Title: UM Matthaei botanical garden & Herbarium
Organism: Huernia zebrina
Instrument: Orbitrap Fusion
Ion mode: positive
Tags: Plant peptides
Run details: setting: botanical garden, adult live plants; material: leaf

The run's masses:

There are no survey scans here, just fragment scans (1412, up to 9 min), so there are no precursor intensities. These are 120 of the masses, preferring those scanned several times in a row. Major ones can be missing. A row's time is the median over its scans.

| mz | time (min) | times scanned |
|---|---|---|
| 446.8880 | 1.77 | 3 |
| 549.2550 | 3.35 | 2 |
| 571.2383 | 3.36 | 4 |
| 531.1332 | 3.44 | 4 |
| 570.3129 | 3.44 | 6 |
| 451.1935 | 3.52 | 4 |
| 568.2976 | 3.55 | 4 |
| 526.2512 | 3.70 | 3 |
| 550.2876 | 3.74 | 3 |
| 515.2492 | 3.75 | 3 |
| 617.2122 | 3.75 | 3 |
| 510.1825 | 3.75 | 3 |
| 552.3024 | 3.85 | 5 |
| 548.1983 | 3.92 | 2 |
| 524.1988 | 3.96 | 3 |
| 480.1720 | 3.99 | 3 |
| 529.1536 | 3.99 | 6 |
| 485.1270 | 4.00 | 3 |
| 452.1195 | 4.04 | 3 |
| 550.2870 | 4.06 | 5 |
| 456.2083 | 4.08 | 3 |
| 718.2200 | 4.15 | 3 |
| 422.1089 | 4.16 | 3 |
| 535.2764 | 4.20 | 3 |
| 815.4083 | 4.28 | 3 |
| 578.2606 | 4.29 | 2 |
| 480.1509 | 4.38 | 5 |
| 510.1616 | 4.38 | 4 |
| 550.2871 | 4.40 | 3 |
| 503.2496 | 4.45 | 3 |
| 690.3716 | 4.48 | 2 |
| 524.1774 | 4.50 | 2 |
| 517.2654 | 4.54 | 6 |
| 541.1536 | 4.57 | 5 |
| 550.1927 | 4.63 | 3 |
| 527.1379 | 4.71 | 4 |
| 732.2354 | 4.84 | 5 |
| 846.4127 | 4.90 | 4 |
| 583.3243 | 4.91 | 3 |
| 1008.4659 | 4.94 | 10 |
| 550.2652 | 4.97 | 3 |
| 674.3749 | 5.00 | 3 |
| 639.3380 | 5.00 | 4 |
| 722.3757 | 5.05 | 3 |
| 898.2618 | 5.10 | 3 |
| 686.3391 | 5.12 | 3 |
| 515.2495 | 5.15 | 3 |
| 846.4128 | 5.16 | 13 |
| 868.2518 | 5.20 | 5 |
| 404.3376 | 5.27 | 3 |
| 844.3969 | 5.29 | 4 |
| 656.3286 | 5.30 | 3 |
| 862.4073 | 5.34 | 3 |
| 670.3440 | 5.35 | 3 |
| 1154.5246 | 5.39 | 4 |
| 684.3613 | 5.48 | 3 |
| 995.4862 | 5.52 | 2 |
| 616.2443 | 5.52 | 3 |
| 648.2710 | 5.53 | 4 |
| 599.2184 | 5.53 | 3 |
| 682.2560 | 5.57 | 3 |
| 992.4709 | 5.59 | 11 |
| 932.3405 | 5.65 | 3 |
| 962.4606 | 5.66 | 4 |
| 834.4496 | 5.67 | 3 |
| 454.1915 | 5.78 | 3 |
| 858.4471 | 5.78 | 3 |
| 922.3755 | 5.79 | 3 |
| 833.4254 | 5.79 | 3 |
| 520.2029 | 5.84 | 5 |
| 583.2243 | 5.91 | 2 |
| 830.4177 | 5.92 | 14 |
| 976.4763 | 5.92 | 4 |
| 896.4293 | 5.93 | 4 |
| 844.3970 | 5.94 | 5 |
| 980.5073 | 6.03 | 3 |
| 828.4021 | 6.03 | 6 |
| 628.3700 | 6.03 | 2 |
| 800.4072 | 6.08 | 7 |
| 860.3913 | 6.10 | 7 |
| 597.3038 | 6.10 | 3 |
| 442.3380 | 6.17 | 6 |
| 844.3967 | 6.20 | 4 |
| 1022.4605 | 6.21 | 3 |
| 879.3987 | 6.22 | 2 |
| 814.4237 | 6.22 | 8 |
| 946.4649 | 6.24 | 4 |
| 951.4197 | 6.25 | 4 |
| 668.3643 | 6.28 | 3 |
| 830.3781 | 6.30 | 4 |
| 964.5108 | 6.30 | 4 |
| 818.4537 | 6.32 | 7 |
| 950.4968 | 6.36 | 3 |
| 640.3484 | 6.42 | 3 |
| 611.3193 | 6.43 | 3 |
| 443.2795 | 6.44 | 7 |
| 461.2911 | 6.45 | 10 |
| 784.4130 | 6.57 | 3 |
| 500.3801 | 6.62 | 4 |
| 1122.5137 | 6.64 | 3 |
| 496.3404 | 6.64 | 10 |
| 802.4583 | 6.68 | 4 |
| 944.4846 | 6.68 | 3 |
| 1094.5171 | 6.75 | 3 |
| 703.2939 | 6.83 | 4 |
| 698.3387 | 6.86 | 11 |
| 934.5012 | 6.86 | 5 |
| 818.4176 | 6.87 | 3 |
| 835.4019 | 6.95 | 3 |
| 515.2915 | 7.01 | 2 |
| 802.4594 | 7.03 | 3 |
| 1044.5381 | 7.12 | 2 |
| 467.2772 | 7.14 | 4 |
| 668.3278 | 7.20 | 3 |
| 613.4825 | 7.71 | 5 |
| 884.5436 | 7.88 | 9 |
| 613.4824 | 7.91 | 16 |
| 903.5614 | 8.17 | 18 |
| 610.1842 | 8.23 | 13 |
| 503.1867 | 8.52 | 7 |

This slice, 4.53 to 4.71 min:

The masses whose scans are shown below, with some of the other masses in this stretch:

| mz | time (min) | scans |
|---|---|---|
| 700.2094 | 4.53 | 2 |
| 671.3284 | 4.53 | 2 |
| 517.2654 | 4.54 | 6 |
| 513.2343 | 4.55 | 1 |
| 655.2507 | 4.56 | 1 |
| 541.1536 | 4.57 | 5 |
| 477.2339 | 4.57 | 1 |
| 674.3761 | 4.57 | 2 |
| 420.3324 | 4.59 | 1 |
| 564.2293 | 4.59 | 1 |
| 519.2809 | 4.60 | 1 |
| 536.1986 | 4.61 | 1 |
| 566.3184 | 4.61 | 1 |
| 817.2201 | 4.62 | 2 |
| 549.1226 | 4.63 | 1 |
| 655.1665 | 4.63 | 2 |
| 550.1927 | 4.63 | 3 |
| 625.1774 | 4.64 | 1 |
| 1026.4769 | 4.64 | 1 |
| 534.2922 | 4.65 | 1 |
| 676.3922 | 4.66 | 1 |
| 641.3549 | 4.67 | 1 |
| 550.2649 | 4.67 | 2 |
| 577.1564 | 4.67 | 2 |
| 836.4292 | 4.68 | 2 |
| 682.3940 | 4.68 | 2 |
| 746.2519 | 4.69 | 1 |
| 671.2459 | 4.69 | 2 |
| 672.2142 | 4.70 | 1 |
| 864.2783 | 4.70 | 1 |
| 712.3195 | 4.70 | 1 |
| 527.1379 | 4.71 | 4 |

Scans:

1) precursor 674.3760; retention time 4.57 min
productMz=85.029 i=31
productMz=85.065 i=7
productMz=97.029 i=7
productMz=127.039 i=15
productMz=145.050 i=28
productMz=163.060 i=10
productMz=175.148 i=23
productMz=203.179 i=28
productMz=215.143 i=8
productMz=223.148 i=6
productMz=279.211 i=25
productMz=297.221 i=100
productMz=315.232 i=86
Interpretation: [M+NH4]+ of C33H52O13; a weak lead is Carumbelloside I, CC(=O)C1CCC2(O)C3CC=C4CC(OC5OC(COC6OC(CO)C(O)C(O)C6O)C(O)C(O)C5O)CCC4(C)C3CCC12C or something close to it. (p = 0.51).
Candidates for C33H52O13 [M+NH4]+, with the chance of each:
  Carumbelloside I, CC(=O)C1CCC2(O)C3CC=C4CC(OC5OC(COC6OC(CO)C(O)C(O)C6O)C(O)C(O)C5O)CCC4(C)C3CCC12C: 0.18
  CC(=O)C1CCC2(O)C3CC=C4CC(OC5OC(CO)C(OC6OC(CO)C(O)C(O)C6O)C(O)C5O)CCC4(C)C3CCC12C: 0.16
  something else: 0.66
Annotated peaks:
  m/z 85.029 C4H5O2+
  m/z 85.065 C5H9O+
  m/z 97.029 C5H5O2+
  m/z 163.060 C6H11O5+
  m/z 175.148 C13H19+
  m/z 203.179 C15H23+
  m/z 215.143 C15H19O+
  m/z 223.148 C17H19+
  m/z 279.211 C21H27+
  m/z 297.221 C21H29O+
  m/z 315.232 C21H31O2+

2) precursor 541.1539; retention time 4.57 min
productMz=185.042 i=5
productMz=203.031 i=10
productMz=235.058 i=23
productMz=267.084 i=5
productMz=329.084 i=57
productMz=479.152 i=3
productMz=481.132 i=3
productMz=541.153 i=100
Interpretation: Ion C22H30NaO14+, likely [M+Na]+ of C22H30O14; structure open. (p = 0.96).
Candidates for C22H30O14 [M+Na]+, with the chance of each:
  COC(=O)c1cc(OC)c(OC2OC(COC(=O)CC(C)(O)CC(=O)O)C(O)C(O)C2O)c(OC)c1: 0.49
  something else: 0.51
Annotated peaks:
  m/z 185.042 C6H10NaO5+
  m/z 203.031 C9H8NaO4+
  m/z 235.058 C10H12NaO5+
  m/z 267.084 C11H16NaO6+
  m/z 329.084 C12H18NaO9+
  m/z 479.152 C21H28NaO11+ (loss of CH2O3)
  m/z 481.132 C20H26NaO12+ (loss of C2H4O2)
  m/z 541.153 C22H30NaO14+ (precursor)

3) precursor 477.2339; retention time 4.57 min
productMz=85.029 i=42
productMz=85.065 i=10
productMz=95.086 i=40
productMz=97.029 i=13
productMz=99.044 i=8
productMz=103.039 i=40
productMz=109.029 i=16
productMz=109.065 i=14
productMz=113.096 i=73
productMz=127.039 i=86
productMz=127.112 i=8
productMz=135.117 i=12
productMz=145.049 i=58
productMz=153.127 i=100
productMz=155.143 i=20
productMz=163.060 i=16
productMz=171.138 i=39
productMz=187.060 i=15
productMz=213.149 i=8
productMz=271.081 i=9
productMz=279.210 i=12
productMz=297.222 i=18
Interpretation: Composition C22H37O11+; not identified further. (p = 1.00).
Annotated peaks:
  m/z 85.029 C4H5O2+
  m/z 85.065 C5H9O+
  m/z 95.086 C7H11+
  m/z 97.029 C5H5O2+
  m/z 99.044 C5H7O2+
  m/z 103.039 C4H7O3+
  m/z 109.029 C6H5O2+
  m/z 109.065 C7H9O+
  m/z 113.096 C7H13O+
  m/z 127.112 C8H15O+
  m/z 135.117 C10H15+
  m/z 153.127 C10H17O+
  m/z 155.143 C10H19O+
  m/z 163.060 C6H11O5+
  m/z 171.138 C10H19O2+
  m/z 187.060 C8H11O5+
  m/z 213.149 C12H21O3+
  m/z 271.081 C12H15O7+
  m/z 279.210 C21H27+
  m/z 297.222 C21H29O+

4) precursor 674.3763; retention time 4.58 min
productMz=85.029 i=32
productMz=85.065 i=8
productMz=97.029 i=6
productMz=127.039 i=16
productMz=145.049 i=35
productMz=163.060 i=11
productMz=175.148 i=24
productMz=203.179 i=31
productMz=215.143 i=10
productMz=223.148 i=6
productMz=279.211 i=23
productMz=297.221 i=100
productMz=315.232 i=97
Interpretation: [M+NH4]+ of C33H52O13; a weak lead is Carumbelloside I, CC(=O)C1CCC2(O)C3CC=C4CC(OC5OC(COC6OC(CO)C(O)C(O)C6O)C(O)C(O)C5O)CCC4(C)C3CCC12C or something close to it. (p = 0.51). Likely class: Steroids and steroid derivatives.
Candidates for C33H52O13 [M+NH4]+, with the chance of each:
  Carumbelloside I, CC(=O)C1CCC2(O)C3CC=C4CC(OC5OC(COC6OC(CO)C(O)C(O)C6O)C(O)C(O)C5O)CCC4(C)C3CCC12C: 0.18
  CC(=O)C1CCC2(O)C3CC=C4CC(OC5OC(CO)C(OC6OC(CO)C(O)C(O)C6O)C(O)C5O)CCC4(C)C3CCC12C: 0.16
  something else: 0.66
Annotated peaks:
  m/z 85.029 C4H5O2+
  m/z 85.065 C5H9O+
  m/z 97.029 C5H5O2+
  m/z 163.060 C6H11O5+
  m/z 175.148 C13H19+
  m/z 203.179 C15H23+
  m/z 215.143 C15H19O+
  m/z 223.148 C17H19+
  m/z 279.211 C21H27+
  m/z 297.221 C21H29O+
  m/z 315.232 C21H31O2+

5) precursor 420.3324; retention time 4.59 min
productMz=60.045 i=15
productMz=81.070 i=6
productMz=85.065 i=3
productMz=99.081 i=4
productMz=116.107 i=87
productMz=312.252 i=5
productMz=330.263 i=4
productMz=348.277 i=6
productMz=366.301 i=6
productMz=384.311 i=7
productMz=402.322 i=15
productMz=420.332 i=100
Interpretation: Ion C22H46NO6+, likely [M+H]+ of C22H45NO6; structure open. (p = 0.93). Likely class: Fatty Acyls.
Annotated peaks:
  m/z 60.045 C2H6NO+
  m/z 81.070 C6H9+
  m/z 85.065 C5H9O+
  m/z 99.081 C6H11O+
  m/z 116.107 C6H14NO+
  m/z 330.263 C18H36NO4+ (loss of C4H10O2)
  m/z 366.301 C22H40NO3+ (loss of 3 H2O)
  m/z 384.311 C22H42NO4+ (loss of 2 H2O)
  m/z 402.322 C22H44NO5+ (loss of H2O)
  m/z 420.332 C22H46NO6+ (precursor)

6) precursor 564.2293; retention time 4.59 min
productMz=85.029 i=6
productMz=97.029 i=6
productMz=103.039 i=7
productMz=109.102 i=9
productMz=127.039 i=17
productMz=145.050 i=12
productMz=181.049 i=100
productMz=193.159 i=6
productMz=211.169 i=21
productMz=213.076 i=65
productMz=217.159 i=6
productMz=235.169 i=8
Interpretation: C24H38NO14+ fits the precursor's mass; [M+NH4]+ of C24H34O14. Structure not assigned.
Annotated peaks:
  m/z 85.029 C4H5O2+
  m/z 97.029 C5H5O2+
  m/z 103.039 C4H7O3+
  m/z 109.102 C8H13+
  m/z 181.049 C9H9O4+
  m/z 193.159 C13H21O+
  m/z 211.169 C13H23O2+
  m/z 213.076 C10H13O5+
  m/z 217.159 C15H21O+
  m/z 235.169 C15H23O2+

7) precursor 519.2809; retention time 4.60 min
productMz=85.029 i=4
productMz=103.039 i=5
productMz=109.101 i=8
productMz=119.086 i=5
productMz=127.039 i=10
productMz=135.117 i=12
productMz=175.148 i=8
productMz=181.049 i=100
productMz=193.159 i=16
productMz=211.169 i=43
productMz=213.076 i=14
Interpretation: Ion formula probably C25H43O11+. (p = 0.85). Likely class: Fatty Acyls.
Annotated peaks:
  m/z 85.029 C4H5O2+
  m/z 103.039 C4H7O3+
  m/z 109.101 C8H13+
  m/z 119.086 C9H11+
  m/z 135.117 C10H15+
  m/z 175.148 C13H19+
  m/z 181.049 C9H9O4+
  m/z 193.159 C13H21O+
  m/z 211.169 C13H23O2+
  m/z 213.076 C10H13O5+

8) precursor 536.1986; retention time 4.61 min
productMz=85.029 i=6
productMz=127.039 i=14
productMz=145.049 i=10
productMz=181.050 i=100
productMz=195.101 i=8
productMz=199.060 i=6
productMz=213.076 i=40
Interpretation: Appears at about the same time as scan 2, and together they fit one molecule, C22H30O14, as [M+Na]+ there and [M+NH4]+ here. So this ion is probably C22H34NO14+.
Candidates for C22H30O14 [M+NH4]+, with the chance of each:
  COC(=O)c1cc(OC)c(OC2OC(COC(=O)CC(C)(O)CC(=O)O)C(O)C(O)C2O)c(OC)c1: 0.24
  something else: 0.76
Annotated peaks:
  m/z 85.029 C4H5O2+
  m/z 181.050 C9H9O4+
  m/z 195.101 C11H15O3+
  m/z 199.060 C9H11O5+
  m/z 213.076 C10H13O5+

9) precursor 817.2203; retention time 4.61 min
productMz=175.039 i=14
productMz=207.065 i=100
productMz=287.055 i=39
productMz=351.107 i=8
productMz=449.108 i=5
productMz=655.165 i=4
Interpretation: [M+H]+ of C38H40O20; a weak lead is COc1cc(C=CC(=O)OCC2OC(Oc3cc(O)c4c(=O)c(OC5OC(CO)C(O)C(O)C5O)c(-c5ccc(O)cc5)oc4c3)C(O)C(O)C2O)cc(OC)c1O or something close to it. (p = 0.53). Likely class: Flavonoids.
Candidates for C38H40O20 [M+H]+, with the chance of each:
  COc1cc(C=CC(=O)OCC2OC(Oc3cc(O)c4c(=O)c(OC5OC(CO)C(O)C(O)C5O)c(-c5ccc(O)cc5)oc4c3)C(O)C(O)C2O)cc(OC)c1O: 0.24
  COc1cc(C=CC(=O)OCC2OC(Oc3ccc(-c4oc5cc(O)cc(O)c5c(=O)c4OC4OC(CO)C(O)C(O)C4O)cc3)C(O)C(O)C2O)cc(OC)c1O: 0.13
  COc1cc(C=CC(=O)OC2C(COC3OC(CO)C(O)C(O)C3O)OC(Oc3cc4c(O)cc(=O)cc-4oc3-c3ccc(O)c(O)c3)C(O)C2O)cc(OC)c1O: 0.10
  COc1cc(C=CC(=O)OCC2OC(Oc3c(-c4ccc(O)cc4)oc4cc(OC5OC(CO)C(O)C(O)C5O)cc(O)c4c3=O)C(O)C(O)C2O)cc(OC)c1O: 0.09
  COc1cc(C=CC(=O)OC2C(Oc3c(-c4ccc(OC5OC(CO)C(O)C(O)C5O)cc4)oc4cc(O)cc(O)c4c3=O)OC(CO)C(O)C2O)cc(OC)c1O: 0.05
  something else: 0.39
Annotated peaks:
  m/z 175.039 C10H7O3+
  m/z 207.065 C11H11O4+
  m/z 287.055 C15H11O6+
  m/z 351.107 C17H19O8+
  m/z 449.108 C21H21O11+
  m/z 655.165 C32H31O15+

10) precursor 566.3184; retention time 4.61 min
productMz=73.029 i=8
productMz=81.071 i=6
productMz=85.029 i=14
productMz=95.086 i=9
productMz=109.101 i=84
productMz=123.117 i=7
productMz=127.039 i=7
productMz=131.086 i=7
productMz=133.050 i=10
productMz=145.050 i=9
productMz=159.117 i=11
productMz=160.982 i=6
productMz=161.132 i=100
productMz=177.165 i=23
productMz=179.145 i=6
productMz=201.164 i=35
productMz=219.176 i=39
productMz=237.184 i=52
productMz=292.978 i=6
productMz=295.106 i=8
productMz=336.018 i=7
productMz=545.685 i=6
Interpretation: Ion formula probably C26H48NO12+. (p = 0.64).
Annotated peaks:
  m/z 73.029 C3H5O2+
  m/z 81.071 C6H9+
  m/z 85.029 C4H5O2+
  m/z 95.086 C7H11+
  m/z 109.101 C8H13+
  m/z 123.117 C9H15+
  m/z 131.086 C10H11+
  m/z 133.050 C5H9O4+
  m/z 159.117 C12H15+
  m/z 161.132 C12H17+
  m/z 177.165 C13H21+
  m/z 201.164 C15H21+
  m/z 219.176 C15H23O+
  m/z 237.184 C15H25O2+

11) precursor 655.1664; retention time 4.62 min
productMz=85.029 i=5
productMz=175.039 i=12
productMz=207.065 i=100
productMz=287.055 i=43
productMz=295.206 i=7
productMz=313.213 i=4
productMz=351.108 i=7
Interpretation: Composition C32H31O15+; not identified further. (p = 1.00). Likely class: Flavonoids.
Annotated peaks:
  m/z 85.029 C4H5O2+
  m/z 175.039 C10H7O3+
  m/z 207.065 C11H11O4+
  m/z 287.055 C15H11O6+
  m/z 351.108 C17H19O8+

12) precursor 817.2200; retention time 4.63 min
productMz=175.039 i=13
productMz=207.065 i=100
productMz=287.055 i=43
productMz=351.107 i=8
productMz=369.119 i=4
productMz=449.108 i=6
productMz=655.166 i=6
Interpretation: [M+H]+ of C38H40O20; a weak lead is COc1cc(C=CC(=O)OCC2OC(Oc3cc(O)c4c(=O)c(OC5OC(CO)C(O)C(O)C5O)c(-c5ccc(O)cc5)oc4c3)C(O)C(O)C2O)cc(OC)c1O or something close to it. (p = 0.53).
Candidates for C38H40O20 [M+H]+, with the chance of each:
  COc1cc(C=CC(=O)OCC2OC(Oc3cc(O)c4c(=O)c(OC5OC(CO)C(O)C(O)C5O)c(-c5ccc(O)cc5)oc4c3)C(O)C(O)C2O)cc(OC)c1O: 0.24
  COc1cc(C=CC(=O)OCC2OC(Oc3ccc(-c4oc5cc(O)cc(O)c5c(=O)c4OC4OC(CO)C(O)C(O)C4O)cc3)C(O)C(O)C2O)cc(OC)c1O: 0.13
  COc1cc(C=CC(=O)OC2C(COC3OC(CO)C(O)C(O)C3O)OC(Oc3cc4c(O)cc(=O)cc-4oc3-c3ccc(O)c(O)c3)C(O)C2O)cc(OC)c1O: 0.10
  COc1cc(C=CC(=O)OCC2OC(Oc3c(-c4ccc(O)cc4)oc4cc(OC5OC(CO)C(O)C(O)C5O)cc(O)c4c3=O)C(O)C(O)C2O)cc(OC)c1O: 0.09
  COc1cc(C=CC(=O)OC2C(Oc3c(-c4ccc(OC5OC(CO)C(O)C(O)C5O)cc4)oc4cc(O)cc(O)c4c3=O)OC(CO)C(O)C2O)cc(OC)c1O: 0.05
  something else: 0.39
Annotated peaks:
  m/z 175.039 C10H7O3+
  m/z 207.065 C11H11O4+
  m/z 287.055 C15H11O6+
  m/z 351.107 C17H19O8+
  m/z 369.119 C17H21O9+
  m/z 449.108 C21H21O11+
  m/z 655.166 C32H31O15+

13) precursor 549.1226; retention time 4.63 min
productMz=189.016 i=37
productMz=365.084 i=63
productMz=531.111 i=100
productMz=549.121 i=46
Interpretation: Ion formula probably C23H26NaO14+. (p = 0.64).
Annotated peaks:
  m/z 189.016 C8H6NaO4+
  m/z 365.084 C15H18NaO9+
  m/z 531.111 C23H24NaO13+ (loss of H2O)
  m/z 549.121 C23H26NaO14+ (precursor)

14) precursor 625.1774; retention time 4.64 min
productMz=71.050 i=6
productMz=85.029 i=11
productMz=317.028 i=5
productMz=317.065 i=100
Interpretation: Composition C28H33O16+; not identified further. (p = 1.00). Likely class: Flavonoids.
Annotated peaks:
  m/z 71.050 C4H7O+
  m/z 85.029 C4H5O2+
  m/z 317.065 C16H13O7+

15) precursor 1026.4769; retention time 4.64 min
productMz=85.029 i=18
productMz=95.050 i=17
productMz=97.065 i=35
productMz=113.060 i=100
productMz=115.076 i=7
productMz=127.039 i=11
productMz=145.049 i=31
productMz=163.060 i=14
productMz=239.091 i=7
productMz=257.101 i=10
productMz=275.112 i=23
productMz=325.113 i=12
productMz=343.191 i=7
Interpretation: By mass alone: 115.076 C6H11O2+, 113.060 C6H9O2+, 97.065 C6H9O+, 95.050 C6H7O+, 85.029 C4H5O2+. Formula: undetermined. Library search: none.

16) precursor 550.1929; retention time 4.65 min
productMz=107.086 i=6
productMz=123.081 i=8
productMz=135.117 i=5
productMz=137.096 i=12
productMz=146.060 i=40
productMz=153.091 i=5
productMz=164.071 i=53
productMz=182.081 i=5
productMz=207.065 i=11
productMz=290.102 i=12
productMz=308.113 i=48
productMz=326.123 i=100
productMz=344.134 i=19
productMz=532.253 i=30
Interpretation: Composition C26H32NO12+; not identified further. A better scan would help confirm this. (p = 0.96).
Annotated peaks:
  m/z 107.086 C8H11+
  m/z 123.081 C8H11O+
  m/z 135.117 C10H15+
  m/z 137.096 C9H13O+
  m/z 146.060 C9H8NO+
  m/z 153.091 C9H13O2+
  m/z 164.071 C9H10NO2+
  m/z 182.081 C9H12NO3+
  m/z 207.065 C11H11O4+
  m/z 290.102 C15H16NO5+
  m/z 308.113 C15H18NO6+
  m/z 326.123 C15H20NO7+
  m/z 344.134 C15H22NO8+

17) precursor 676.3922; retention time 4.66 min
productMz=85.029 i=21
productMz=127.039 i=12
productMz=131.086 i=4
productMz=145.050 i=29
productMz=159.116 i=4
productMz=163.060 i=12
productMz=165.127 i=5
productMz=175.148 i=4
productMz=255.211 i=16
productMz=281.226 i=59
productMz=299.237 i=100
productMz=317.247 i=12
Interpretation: Ion C33H58NO13+, likely [M+NH4]+ of C33H54O13; structure open. (p = 0.97). Likely class: Steroids and steroid derivatives.
Annotated peaks:
  m/z 85.029 C4H5O2+
  m/z 131.086 C10H11+
  m/z 159.116 C12H15+
  m/z 163.060 C6H11O5+
  m/z 165.127 C11H17O+
  m/z 175.148 C13H19+
  m/z 255.211 C19H27+
  m/z 281.226 C21H29+
  m/z 299.237 C21H31O+
  m/z 317.247 C21H33O2+

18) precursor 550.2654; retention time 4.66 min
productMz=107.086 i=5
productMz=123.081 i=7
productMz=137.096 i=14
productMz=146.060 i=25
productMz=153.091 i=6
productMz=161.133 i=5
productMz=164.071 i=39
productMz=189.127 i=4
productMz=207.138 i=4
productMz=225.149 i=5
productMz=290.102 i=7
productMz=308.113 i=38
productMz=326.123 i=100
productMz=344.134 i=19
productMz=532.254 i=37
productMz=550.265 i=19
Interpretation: Ion formula probably C28H40NO10+. (p = 0.83).
Annotated peaks:
  m/z 107.086 C8H11+
  m/z 123.081 C8H11O+
  m/z 137.096 C9H13O+
  m/z 146.060 C9H8NO+
  m/z 153.091 C9H13O2+
  m/z 161.133 C12H17+
  m/z 164.071 C9H10NO2+
  m/z 189.127 C13H17O+
  m/z 207.138 C13H19O2+
  m/z 225.149 C13H21O3+
  m/z 290.102 C15H16NO5+
  m/z 308.113 C15H18NO6+
  m/z 326.123 C15H20NO7+
  m/z 344.134 C15H22NO8+
  m/z 532.254 C28H38NO9+ (loss of H2O)
  m/z 550.265 C28H40NO10+ (precursor)

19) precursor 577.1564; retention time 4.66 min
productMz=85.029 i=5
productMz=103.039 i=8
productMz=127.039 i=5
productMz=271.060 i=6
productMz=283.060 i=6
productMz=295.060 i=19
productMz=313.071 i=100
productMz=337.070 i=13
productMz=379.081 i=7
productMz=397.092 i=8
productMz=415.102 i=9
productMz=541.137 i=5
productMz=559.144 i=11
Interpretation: [M+H]+ of C27H28O14; a weak lead is Vitexin 6''-(3-hydroxy-3-methylglutarate), CC(O)(CC(=O)O)CC(=O)OCC1OC(c2c(O)cc(O)c3c(=O)cc(-c4ccc(O)cc4)oc23)C(O)C(O)C1O or something close to it. (p = 0.51). Likely class: Flavonoids.
Candidates for C27H28O14 [M+H]+, with the chance of each:
  Vitexin 6''-(3-hydroxy-3-methylglutarate), CC(O)(CC(=O)O)CC(=O)OCC1OC(c2c(O)cc(O)c3c(=O)cc(-c4ccc(O)cc4)oc23)C(O)C(O)C1O: 0.34
  something else: 0.66
Annotated peaks:
  m/z 85.029 C4H5O2+
  m/z 103.039 C4H7O3+
  m/z 271.060 C15H11O5+
  m/z 283.060 C16H11O5+
  m/z 295.060 C17H11O5+
  m/z 313.071 C17H13O6+
  m/z 337.070 C19H13O6+
  m/z 379.081 C21H15O7+
  m/z 397.092 C21H17O8+
  m/z 415.102 C21H19O9+
  m/z 541.137 C27H25O12+ (loss of 2 H2O)
  m/z 559.144 C27H27O13+ (loss of H2O)

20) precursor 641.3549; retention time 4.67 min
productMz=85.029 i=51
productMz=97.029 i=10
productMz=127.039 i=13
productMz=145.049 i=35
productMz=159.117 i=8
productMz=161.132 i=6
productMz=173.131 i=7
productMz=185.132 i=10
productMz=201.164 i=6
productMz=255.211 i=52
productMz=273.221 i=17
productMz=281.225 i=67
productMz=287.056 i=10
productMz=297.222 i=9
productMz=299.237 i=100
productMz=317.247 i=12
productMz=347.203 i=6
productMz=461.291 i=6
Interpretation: Appears at about the same time as scan 17, and together they fit one molecule, C33H54O13, as [M+NH4]+ there and [M+H-H2O]+ here. That would make the ion C33H53O12+.
Annotated peaks:
  m/z 85.029 C4H5O2+
  m/z 97.029 C5H5O2+
  m/z 159.117 C12H15+
  m/z 161.132 C12H17+
  m/z 185.132 C14H17+
  m/z 201.164 C15H21+
  m/z 255.211 C19H27+
  m/z 273.221 C19H29O+
  m/z 281.225 C21H29+
  m/z 287.056 C15H11O6+
  m/z 297.222 C21H29O+
  m/z 299.237 C21H31O+
  m/z 317.247 C21H33O2+
  m/z 347.203 C24H27O2+
  m/z 461.291 C27H41O6+

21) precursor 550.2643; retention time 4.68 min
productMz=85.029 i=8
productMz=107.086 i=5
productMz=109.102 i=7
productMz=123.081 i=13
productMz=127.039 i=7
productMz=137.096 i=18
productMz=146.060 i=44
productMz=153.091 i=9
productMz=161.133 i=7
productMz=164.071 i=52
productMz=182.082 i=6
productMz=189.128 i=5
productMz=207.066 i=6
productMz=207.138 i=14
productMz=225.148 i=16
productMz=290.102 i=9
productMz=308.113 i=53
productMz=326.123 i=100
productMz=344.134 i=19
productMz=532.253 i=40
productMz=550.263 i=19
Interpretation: Ion formula probably C28H40NO10+. (p = 0.83).
Annotated peaks:
  m/z 85.029 C4H5O2+
  m/z 107.086 C8H11+
  m/z 109.102 C8H13+
  m/z 123.081 C8H11O+
  m/z 137.096 C9H13O+
  m/z 146.060 C9H8NO+
  m/z 153.091 C9H13O2+
  m/z 161.133 C12H17+
  m/z 164.071 C9H10NO2+
  m/z 182.082 C9H12NO3+
  m/z 189.128 C13H17O+
  m/z 207.066 C11H11O4+
  m/z 207.138 C13H19O2+
  m/z 225.148 C13H21O3+
  m/z 290.102 C15H16NO5+
  m/z 308.113 C15H18NO6+
  m/z 326.123 C15H20NO7+
  m/z 344.134 C15H22NO8+
  m/z 532.253 C28H38NO9+ (loss of H2O)
  m/z 550.263 C28H40NO10+ (precursor)

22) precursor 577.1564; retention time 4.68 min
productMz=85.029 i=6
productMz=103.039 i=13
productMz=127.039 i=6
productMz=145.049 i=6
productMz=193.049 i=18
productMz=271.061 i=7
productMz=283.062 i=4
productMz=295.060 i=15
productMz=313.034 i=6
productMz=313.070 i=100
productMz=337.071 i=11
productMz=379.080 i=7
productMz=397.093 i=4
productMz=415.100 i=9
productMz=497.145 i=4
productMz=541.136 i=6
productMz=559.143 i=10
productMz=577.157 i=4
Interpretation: [M+H]+ of C27H28O14; a weak lead is Vitexin 6''-(3-hydroxy-3-methylglutarate), CC(O)(CC(=O)O)CC(=O)OCC1OC(c2c(O)cc(O)c3c(=O)cc(-c4ccc(O)cc4)oc23)C(O)C(O)C1O or something close to it. (p = 0.51). Likely class: Flavonoids.
Candidates for C27H28O14 [M+H]+, with the chance of each:
  Vitexin 6''-(3-hydroxy-3-methylglutarate), CC(O)(CC(=O)O)CC(=O)OCC1OC(c2c(O)cc(O)c3c(=O)cc(-c4ccc(O)cc4)oc23)C(O)C(O)C1O: 0.34
  something else: 0.66
Annotated peaks:
  m/z 85.029 C4H5O2+
  m/z 103.039 C4H7O3+
  m/z 193.049 C10H9O4+
  m/z 271.061 C15H11O5+
  m/z 283.062 C16H11O5+
  m/z 295.060 C17H11O5+
  m/z 313.034 C16H9O7+
  m/z 313.070 C17H13O6+
  m/z 337.071 C19H13O6+
  m/z 379.080 C21H15O7+
  m/z 397.093 C21H17O8+
  m/z 497.145 C26H25O10+ (loss of CH4O4)
  m/z 541.136 C27H25O12+ (loss of 2 H2O)
  m/z 559.143 C27H27O13+ (loss of H2O)
  m/z 577.157 C27H29O14+ (precursor)

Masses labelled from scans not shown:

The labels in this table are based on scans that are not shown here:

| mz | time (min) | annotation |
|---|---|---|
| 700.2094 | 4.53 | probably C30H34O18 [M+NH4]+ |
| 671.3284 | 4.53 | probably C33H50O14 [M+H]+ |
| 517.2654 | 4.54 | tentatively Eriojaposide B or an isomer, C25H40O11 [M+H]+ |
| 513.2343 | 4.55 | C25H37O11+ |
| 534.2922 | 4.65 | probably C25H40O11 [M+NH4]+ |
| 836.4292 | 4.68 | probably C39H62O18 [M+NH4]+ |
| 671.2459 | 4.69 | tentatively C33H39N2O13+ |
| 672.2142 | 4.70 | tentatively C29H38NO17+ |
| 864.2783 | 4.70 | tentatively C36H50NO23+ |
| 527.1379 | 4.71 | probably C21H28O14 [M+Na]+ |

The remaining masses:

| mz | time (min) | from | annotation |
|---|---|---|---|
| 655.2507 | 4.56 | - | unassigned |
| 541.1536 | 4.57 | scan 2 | probably C22H30O14 [M+Na]+ |
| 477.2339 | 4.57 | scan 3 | C22H37O11+ |
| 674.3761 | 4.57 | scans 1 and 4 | tentatively Carumbelloside I or an isomer, C33H52O13 [M+NH4]+ |
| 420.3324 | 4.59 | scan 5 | probably C22H45NO6 [M+H]+ |
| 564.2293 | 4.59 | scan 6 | probably C24H34O14 [M+NH4]+ |
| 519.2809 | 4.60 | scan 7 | tentatively C25H43O11+ |
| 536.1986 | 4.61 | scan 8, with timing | probably [M+NH4]+ of the molecule that gives 541.1536 (C22H30O14) |
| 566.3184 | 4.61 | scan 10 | tentatively C26H48NO12+ |
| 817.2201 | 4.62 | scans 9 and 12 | tentatively COc1cc(C=CC(=O)OCC2OC(Oc3cc(O)c4c(=O)c(OC5OC(CO)C(O)C(O)C5O)c(-c5ccc(O)cc5)oc4c3)C(O)C(O)C2O)cc(OC)c1O or an isomer, C38H40O20 [M+H]+ |
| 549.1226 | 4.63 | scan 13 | tentatively C23H26NaO14+ |
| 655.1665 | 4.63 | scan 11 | C32H31O15+ |
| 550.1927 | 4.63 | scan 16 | probably C26H32NO12+ |
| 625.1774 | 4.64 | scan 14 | C28H33O16+ |
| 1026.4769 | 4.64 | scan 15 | unassigned |
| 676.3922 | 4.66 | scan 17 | probably C33H54O13 [M+NH4]+ |
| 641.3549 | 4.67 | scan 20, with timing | probably [M+H-H2O]+ of the molecule that gives 676.3922 (C33H54O13) |
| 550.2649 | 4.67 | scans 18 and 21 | tentatively C28H40NO10+ |
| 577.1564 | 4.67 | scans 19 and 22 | tentatively Vitexin 6''-(3-hydroxy-3-methylglutarate) or an isomer, C27H28O14 [M+H]+ |
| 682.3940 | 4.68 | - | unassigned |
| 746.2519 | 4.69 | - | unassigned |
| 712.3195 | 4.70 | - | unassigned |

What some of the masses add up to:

- At 4.57 min, 2 masses probably come from one molecule, C22H30O14: 541.1536 [M+Na]+ and 536.1986 [M+NH4]+.
- At 4.66 min, 2 masses probably come from one molecule, C33H54O13: 676.3922 [M+NH4]+ and 641.3549 [M+H-H2O]+.